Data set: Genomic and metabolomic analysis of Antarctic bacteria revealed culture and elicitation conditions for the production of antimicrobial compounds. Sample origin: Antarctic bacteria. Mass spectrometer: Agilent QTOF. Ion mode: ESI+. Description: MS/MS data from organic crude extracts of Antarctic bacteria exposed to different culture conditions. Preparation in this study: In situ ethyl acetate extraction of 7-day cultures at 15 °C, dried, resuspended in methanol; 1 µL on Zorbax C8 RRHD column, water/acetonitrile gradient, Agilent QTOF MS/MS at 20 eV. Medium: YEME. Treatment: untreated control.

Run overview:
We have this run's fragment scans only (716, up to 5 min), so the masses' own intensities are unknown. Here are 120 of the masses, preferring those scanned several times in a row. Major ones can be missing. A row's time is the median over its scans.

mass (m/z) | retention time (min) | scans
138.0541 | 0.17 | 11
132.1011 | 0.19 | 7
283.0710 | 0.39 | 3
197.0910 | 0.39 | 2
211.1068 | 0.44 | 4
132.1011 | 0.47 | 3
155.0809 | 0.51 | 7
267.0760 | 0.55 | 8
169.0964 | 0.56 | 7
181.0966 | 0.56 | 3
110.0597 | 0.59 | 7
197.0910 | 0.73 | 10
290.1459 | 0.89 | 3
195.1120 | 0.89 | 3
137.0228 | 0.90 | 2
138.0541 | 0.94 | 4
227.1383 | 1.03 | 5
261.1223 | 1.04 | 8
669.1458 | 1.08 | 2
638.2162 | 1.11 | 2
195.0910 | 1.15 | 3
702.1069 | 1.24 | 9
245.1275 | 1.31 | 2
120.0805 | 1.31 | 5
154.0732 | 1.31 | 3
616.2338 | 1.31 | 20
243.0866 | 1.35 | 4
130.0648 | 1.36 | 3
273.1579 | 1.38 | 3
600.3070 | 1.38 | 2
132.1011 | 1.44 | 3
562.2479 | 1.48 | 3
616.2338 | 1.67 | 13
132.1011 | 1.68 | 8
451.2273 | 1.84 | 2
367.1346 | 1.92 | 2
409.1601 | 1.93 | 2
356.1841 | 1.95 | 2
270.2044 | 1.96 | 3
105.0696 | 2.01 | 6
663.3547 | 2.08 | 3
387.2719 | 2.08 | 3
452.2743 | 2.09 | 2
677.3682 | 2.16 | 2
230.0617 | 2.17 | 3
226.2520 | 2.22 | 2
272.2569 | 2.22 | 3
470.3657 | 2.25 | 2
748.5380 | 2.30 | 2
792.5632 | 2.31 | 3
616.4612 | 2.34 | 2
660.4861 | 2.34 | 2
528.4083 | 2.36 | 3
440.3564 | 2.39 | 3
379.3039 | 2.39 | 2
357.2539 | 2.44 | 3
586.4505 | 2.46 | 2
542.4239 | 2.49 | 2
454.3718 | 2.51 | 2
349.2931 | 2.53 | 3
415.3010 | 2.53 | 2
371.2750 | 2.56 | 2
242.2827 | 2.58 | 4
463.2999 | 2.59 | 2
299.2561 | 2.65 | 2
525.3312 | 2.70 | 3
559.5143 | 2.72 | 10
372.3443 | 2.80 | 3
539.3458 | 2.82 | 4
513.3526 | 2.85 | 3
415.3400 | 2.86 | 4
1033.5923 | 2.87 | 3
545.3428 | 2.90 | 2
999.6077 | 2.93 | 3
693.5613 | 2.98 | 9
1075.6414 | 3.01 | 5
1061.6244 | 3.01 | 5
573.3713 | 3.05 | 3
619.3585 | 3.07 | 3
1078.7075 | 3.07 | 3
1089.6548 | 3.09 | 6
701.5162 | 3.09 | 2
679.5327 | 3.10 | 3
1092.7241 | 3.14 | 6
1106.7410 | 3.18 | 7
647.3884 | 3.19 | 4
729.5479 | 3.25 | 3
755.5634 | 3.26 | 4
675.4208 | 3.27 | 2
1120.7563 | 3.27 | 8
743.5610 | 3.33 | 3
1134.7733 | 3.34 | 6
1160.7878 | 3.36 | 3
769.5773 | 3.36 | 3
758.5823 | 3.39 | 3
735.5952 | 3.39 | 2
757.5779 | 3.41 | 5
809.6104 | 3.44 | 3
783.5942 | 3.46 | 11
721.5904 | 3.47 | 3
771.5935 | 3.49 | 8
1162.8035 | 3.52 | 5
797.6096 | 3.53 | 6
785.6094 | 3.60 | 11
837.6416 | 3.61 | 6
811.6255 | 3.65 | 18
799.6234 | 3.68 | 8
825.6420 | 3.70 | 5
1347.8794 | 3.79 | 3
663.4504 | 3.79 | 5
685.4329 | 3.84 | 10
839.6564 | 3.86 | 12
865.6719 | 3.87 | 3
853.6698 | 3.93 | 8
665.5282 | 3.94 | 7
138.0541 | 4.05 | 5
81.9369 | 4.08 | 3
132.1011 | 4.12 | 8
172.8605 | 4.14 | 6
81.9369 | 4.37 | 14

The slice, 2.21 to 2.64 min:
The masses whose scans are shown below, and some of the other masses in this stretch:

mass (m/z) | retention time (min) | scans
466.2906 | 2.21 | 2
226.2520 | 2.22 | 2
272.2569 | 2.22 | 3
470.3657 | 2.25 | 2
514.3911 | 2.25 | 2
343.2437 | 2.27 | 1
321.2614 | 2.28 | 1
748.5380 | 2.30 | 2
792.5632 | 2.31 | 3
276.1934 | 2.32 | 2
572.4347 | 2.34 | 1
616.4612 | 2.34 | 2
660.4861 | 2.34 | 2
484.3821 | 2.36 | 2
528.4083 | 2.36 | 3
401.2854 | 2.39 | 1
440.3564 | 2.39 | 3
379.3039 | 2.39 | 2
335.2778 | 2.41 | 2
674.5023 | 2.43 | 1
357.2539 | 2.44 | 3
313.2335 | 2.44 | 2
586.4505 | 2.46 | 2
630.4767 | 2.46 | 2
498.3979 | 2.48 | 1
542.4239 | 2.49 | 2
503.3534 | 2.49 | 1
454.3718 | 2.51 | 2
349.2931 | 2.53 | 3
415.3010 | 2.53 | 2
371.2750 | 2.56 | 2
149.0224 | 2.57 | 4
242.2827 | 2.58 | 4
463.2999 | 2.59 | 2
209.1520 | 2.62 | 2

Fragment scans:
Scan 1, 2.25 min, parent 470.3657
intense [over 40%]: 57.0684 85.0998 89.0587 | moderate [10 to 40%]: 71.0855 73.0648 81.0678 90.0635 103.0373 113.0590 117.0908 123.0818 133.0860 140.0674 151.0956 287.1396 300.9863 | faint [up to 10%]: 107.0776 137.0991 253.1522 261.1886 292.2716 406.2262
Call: Best ion formula, uncertain: C23H52NO8+.
Possible structures for C23H48O8 [M+NH4]+ (probability): CCCCCCCCCOCCOCCOCCOCCOCCOCCOCCO (0.38); CCCCCCCCCC(O)COCCOCCOCCOCCOCCOCCO (0.04); none of these (0.58)
Fragment ions: 57.0684 C4H9+; 71.0855 C5H11+; 73.0648 C4H9O+; 85.0998 C6H13+; 89.0587 C4H9O2+; 103.0373 C4H7O3+; 113.0590 C6H9O2+; 117.0908 C6H13O2+; 133.0860 C6H13O3+; 151.0956 C6H15O4+

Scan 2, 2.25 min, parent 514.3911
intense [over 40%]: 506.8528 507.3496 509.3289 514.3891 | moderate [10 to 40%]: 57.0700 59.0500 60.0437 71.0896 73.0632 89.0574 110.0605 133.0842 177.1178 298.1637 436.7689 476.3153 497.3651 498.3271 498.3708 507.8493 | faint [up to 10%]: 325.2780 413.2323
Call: Best ion formula, uncertain: C25H56NO9+. A better scan would help confirm this. Much of the strong signal is not assigned to this ion.

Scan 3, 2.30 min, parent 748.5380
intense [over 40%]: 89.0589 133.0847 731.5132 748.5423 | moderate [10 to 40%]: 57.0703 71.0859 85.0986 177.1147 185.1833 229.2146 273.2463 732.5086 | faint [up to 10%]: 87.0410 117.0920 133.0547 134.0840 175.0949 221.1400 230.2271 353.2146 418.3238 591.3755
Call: Ion formula C36H78NO14+; adduct and structure open.
Fragment ions: 57.0703 C4H9+; 71.0859 C5H11+; 89.0589 C4H9O2+; 117.0920 C6H13O2+; 133.0847 C6H13O3+; 175.0949 C8H15O4+; 229.2146 C14H29O2+; 353.2146 C16H33O8+; 731.5132 C36H75O14+; 732.5086 C35H74NO14+; 748.5423 precursor

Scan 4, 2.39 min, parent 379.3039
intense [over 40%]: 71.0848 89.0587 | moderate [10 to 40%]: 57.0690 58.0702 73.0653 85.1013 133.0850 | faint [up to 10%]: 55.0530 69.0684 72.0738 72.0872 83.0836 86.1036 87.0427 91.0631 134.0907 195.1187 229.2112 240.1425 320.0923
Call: [M+H]+ of C20H42O6; a weak lead is 2-[2-[2-[2-(2-decoxyethoxy)ethoxy]ethoxy]ethoxy]ethanol, CCCCCCCCCCOCCOCCOCCOCCOCCO or something close to it.
Fragment ions: 57.0690 C4H9+; 69.0684 C5H9+; 71.0848 C5H11+; 73.0653 C4H9O+; 85.1013 C6H13+; 87.0427 C4H7O2+; 89.0587 C4H9O2+; 133.0850 C6H13O3+

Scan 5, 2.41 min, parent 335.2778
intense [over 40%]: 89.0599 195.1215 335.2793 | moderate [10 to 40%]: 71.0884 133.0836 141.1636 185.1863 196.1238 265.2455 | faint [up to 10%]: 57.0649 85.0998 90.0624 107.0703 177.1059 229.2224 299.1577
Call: Likely formula C18H38O5 ([M+H]+, ion C18H39O5+). A better scan would help confirm this.
Possible structures for C18H38O5 [M+H]+ (probability): 2-[2-[2-(2-decoxyethoxy)ethoxy]ethoxy]ethanol, CCCCCCCCCCOCCOCCOCCOCCO (0.16); 2-[2-[2-[2-(3-methylnonoxy)ethoxy]ethoxy]ethoxy]ethanol, CCCCCCC(C)CCOCCOCCOCCOCCO (0.03); none of these (0.81)
Fragment ions: 85.0998 C6H13+; 141.1636 C10H21+; 195.1215 C8H19O5+; 335.2793 precursor

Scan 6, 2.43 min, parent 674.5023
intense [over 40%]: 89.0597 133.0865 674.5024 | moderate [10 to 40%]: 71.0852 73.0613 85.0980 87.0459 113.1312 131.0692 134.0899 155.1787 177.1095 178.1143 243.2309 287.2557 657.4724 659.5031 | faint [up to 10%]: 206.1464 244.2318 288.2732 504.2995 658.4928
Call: [M+NH4]+ of C33H68O12; a weak lead is CCCCCCCCCCCOCCOCCOCCOCCOCCOCCOCCOCCOCCOCCOCCO or something close to it. Likely class: Organooxygen compounds.
Fragment ions: 71.0852 C5H11+; 89.0597 C4H9O2+; 113.1312 C8H17+; 131.0692 C6H11O3+; 133.0865 C6H13O3+; 155.1787 C11H23+; 243.2309 C15H31O2+; 287.2557 C17H35O3+; 504.2995 C21H46NO12+; 657.4724 C33H69O12+; 674.5024 precursor

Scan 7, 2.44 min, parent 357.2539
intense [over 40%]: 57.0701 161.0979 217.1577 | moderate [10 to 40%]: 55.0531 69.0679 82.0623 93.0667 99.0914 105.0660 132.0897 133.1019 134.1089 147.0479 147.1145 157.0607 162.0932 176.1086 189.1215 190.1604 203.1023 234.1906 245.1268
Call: Fragments with one fitting formula: 99.0914 C5H11N2+, 57.0701 C4H9+, 55.0531 C4H7+.

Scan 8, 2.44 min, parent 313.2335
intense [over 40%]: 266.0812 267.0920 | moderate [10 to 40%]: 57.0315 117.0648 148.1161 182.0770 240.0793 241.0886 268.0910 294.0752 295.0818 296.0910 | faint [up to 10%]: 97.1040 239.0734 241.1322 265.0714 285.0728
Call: Ion formula C16H34NaO4+; adduct and structure open. This ion alone may not settle the call. Much of the strong signal is not assigned to this ion.

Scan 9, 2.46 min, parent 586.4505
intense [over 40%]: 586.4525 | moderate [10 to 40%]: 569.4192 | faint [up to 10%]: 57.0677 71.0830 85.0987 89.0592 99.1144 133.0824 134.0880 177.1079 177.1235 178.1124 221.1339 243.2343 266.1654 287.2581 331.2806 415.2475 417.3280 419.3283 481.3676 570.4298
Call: Ion formula C29H64NO10+; adduct and structure open. A better scan would help confirm this.

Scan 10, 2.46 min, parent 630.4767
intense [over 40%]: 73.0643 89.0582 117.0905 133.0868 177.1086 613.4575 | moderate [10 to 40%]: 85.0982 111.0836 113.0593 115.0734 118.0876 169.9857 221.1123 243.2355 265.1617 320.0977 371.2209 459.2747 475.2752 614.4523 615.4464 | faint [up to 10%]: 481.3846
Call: Likely formula C31H64O11 ([M+NH4]+, ion C31H68NO11+).
Possible structures for C31H64O11 [M+NH4]+ (probability): CCCCCCCCCCCOCCOCCOCCOCCOCCOCCOCCOCCOCCOCCO (0.14); none of these (0.86)
Fragment ions: 73.0643 C4H9O+; 89.0582 C4H9O2+; 113.0593 C6H9O2+; 115.0734 C6H11O2+; 117.0905 C6H13O2+; 133.0868 C6H13O3+; 265.1617 C12H25O6+; 459.2747 C20H43O11+; 481.3846 C29H53O5+

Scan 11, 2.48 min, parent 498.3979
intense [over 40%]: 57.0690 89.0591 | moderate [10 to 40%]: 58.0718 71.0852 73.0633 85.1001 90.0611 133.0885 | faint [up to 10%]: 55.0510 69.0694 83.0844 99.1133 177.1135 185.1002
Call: [M+NH4]+ of C25H52O8; a weak lead is CCCCCCCCCCCOCCOCCOCCOCCOCCOCCOCCO or something close to it.
Fragment ions: 57.0690 C4H9+; 69.0694 C5H9+; 71.0852 C5H11+; 73.0633 C4H9O+; 83.0844 C6H11+; 85.1001 C6H13+; 89.0591 C4H9O2+

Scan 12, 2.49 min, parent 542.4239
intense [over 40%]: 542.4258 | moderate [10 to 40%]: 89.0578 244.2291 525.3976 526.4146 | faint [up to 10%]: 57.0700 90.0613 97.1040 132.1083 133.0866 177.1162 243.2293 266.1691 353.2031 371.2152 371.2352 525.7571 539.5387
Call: Likely formula C27H56O9 ([M+NH4]+, ion C27H60NO9+). A better scan would help confirm this.
Possible structures for C27H56O9 [M+NH4]+ (probability): CCCCCCCCCCCOCCOCCOCCOCCOCCOCCOCCOCCO (0.33); CCCCCCCCCCCCOCOCCOCCOCCOCCOCCOCCOCCO (0.13); CCCCCCCOCCOCCOCCOCCOCCOCCOCCOCCOCCCC (0.03); none of these (0.51)
Fragment ions: 57.0700 C4H9+; 89.0578 C4H9O2+; 133.0866 C6H13O3+; 243.2293 C15H31O2+; 525.3976 C27H57O9+; 542.4258 precursor

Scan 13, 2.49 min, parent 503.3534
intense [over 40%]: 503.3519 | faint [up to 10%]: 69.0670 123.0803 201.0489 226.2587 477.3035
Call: Appears at about the same time as scan 11, and the two masses fit one molecule, C25H52O8, as [M+NH4]+ there and [M+Na]+ here. So this ion is probably C25H52NaO8+.

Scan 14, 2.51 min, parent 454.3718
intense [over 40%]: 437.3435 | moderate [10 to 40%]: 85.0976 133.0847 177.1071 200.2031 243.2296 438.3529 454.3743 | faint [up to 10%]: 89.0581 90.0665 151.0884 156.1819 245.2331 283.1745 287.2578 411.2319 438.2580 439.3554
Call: Likely formula C23H48O7 ([M+NH4]+, ion C23H52NO7+). Likely class: Organooxygen compounds. A better scan would help confirm this.
Possible structures for C23H48O7 [M+NH4]+ (probability): CCCCCCCCCCCOCCOCCOCCOCCOCCOCCO (0.19); none of these (0.81)
Fragment ions: 89.0581 C4H9O2+; 133.0847 C6H13O3+; 243.2296 C15H31O2+; 283.1745 C12H27O7+; 437.3435 C23H49O7+; 454.3743 precursor

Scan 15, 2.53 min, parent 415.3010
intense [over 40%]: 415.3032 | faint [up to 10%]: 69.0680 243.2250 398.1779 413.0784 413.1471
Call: Ion formula C21H44NaO6+; adduct and structure open. This ion alone may not settle the call.

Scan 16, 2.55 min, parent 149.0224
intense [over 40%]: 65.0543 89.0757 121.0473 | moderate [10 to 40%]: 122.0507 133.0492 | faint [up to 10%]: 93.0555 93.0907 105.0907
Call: Ion formula C8H5O3+; adduct and structure open. A better scan would help confirm this.

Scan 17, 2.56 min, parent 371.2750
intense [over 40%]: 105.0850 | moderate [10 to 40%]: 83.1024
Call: Ion formula C19H40NaO5+; adduct and structure open. This ion alone may not settle the call.

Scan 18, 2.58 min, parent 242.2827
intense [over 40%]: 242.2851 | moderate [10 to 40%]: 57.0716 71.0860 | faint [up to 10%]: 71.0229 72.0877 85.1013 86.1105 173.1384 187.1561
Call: Ion formula C16H36N+; adduct and structure open. A better scan would help confirm this.
Fragment ions: 71.0860 C5H11+; 85.1013 C6H13+; 242.2851 precursor

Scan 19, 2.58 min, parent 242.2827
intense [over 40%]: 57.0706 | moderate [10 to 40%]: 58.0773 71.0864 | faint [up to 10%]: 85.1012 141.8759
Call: Ion formula C16H36N+; adduct and structure open. Likely class: Organonitrogen compounds.
Fragment ions: 57.0706 C4H9+; 71.0864 C5H11+

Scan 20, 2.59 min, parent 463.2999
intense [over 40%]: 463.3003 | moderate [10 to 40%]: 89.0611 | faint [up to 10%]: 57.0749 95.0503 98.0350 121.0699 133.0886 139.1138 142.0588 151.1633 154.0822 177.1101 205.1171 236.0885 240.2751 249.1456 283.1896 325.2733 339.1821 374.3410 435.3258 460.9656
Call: Best ion formula, uncertain: C25H44NaO6+. A better scan would help confirm this.

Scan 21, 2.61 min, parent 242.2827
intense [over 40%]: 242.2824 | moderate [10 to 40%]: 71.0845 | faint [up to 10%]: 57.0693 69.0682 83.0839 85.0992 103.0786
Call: Ion formula C16H36N+; adduct and structure open.
Fragment ions: 57.0693 C4H9+; 69.0682 C5H9+; 71.0845 C5H11+; 83.0839 C6H11+; 85.0992 C6H13+; 242.2824 precursor

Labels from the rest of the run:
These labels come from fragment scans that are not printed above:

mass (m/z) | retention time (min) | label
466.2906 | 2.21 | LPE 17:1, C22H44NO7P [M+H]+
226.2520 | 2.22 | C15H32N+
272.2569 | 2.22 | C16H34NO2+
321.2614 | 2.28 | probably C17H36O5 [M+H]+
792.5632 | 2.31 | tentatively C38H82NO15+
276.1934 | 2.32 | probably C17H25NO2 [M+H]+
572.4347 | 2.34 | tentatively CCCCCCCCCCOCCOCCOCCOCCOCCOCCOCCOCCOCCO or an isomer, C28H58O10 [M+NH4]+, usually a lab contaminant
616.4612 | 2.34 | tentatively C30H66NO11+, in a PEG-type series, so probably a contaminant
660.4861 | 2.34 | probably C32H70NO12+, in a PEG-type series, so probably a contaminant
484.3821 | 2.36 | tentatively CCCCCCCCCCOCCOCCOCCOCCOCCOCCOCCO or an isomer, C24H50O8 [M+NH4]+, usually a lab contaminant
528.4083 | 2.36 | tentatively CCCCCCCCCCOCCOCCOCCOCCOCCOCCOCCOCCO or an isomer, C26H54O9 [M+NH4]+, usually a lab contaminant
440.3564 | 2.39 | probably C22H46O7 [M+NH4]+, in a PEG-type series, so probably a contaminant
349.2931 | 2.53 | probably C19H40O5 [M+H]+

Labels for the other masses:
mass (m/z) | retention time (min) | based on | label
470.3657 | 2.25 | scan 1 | tentatively C23H52NO8+
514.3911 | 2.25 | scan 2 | tentatively C25H56NO9+ (the spectrum may be mixed)
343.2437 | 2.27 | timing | probably [M+Na]+ of the molecule that gives 321.2614 (C17H36O5)
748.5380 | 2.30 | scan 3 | C36H78NO14+
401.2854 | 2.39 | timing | probably [M+Na]+ of the molecule that gives 379.3039 (C20H42O6), usually a lab contaminant
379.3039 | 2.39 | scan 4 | tentatively 2-[2-[2-[2-(2-decoxyethoxy)ethoxy]ethoxy]ethoxy]ethanol or an isomer, C20H42O6 [M+H]+, usually a lab contaminant
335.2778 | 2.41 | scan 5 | probably C18H38O5 [M+H]+
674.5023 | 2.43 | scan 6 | tentatively CCCCCCCCCCCOCCOCCOCCOCCOCCOCCOCCOCCOCCOCCOCCO or an isomer, C33H68O12 [M+NH4]+, usually a lab contaminant
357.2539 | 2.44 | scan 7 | unknown
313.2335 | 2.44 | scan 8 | probably C16H34NaO4+ (the spectrum may be mixed)
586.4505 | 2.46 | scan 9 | probably C29H64NO10+, in a PEG-type series, so probably a contaminant
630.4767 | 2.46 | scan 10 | probably C31H64O11 [M+NH4]+, in a PEG-type series, so probably a contaminant
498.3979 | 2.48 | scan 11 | tentatively CCCCCCCCCCCOCCOCCOCCOCCOCCOCCOCCO or an isomer, C25H52O8 [M+NH4]+, usually a lab contaminant
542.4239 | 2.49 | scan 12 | probably C27H56O9 [M+NH4]+, in a PEG-type series, so probably a contaminant
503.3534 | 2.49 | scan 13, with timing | probably [M+Na]+ of the molecule that gives 498.3979 (tentatively CCCCCCCCCCCOCCOCCOCCOCCOCCOCCOCCO or an isomer), usually a lab contaminant
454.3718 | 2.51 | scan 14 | probably C23H48O7 [M+NH4]+, in a PEG-type series, so probably a contaminant
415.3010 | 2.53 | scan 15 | probably C21H44NaO6+
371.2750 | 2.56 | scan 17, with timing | probably [M+Na]+ of the molecule that gives 349.2931 (C19H40O5)
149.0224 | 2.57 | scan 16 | probably C8H5O3+
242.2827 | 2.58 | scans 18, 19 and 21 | probably C16H36N+
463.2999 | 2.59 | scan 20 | tentatively C25H44NaO6+
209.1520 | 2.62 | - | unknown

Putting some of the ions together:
- At 2.28 min, 2 masses probably come from one molecule, C17H36O5: 321.2614 [M+H]+ and 343.2437 [M+Na]+.
- At 2.39 min, 2 masses probably come from one molecule, tentatively 2-[2-[2-[2-(2-decoxyethoxy)ethoxy]ethoxy]ethoxy]ethanol or an isomer (C20H42O6), usually a lab contaminant: 379.3039 [M+H]+ and 401.2854 [M+Na]+.
- At 2.48 min, 2 masses probably come from one molecule, tentatively CCCCCCCCCCCOCCOCCOCCOCCOCCOCCOCCO or an isomer (C25H52O8), usually a lab contaminant: 498.3979 [M+NH4]+ and 503.3534 [M+Na]+.
- At 2.53 min, 2 masses probably come from one molecule, C19H40O5: 349.2931 [M+H]+ and 371.2750 [M+Na]+.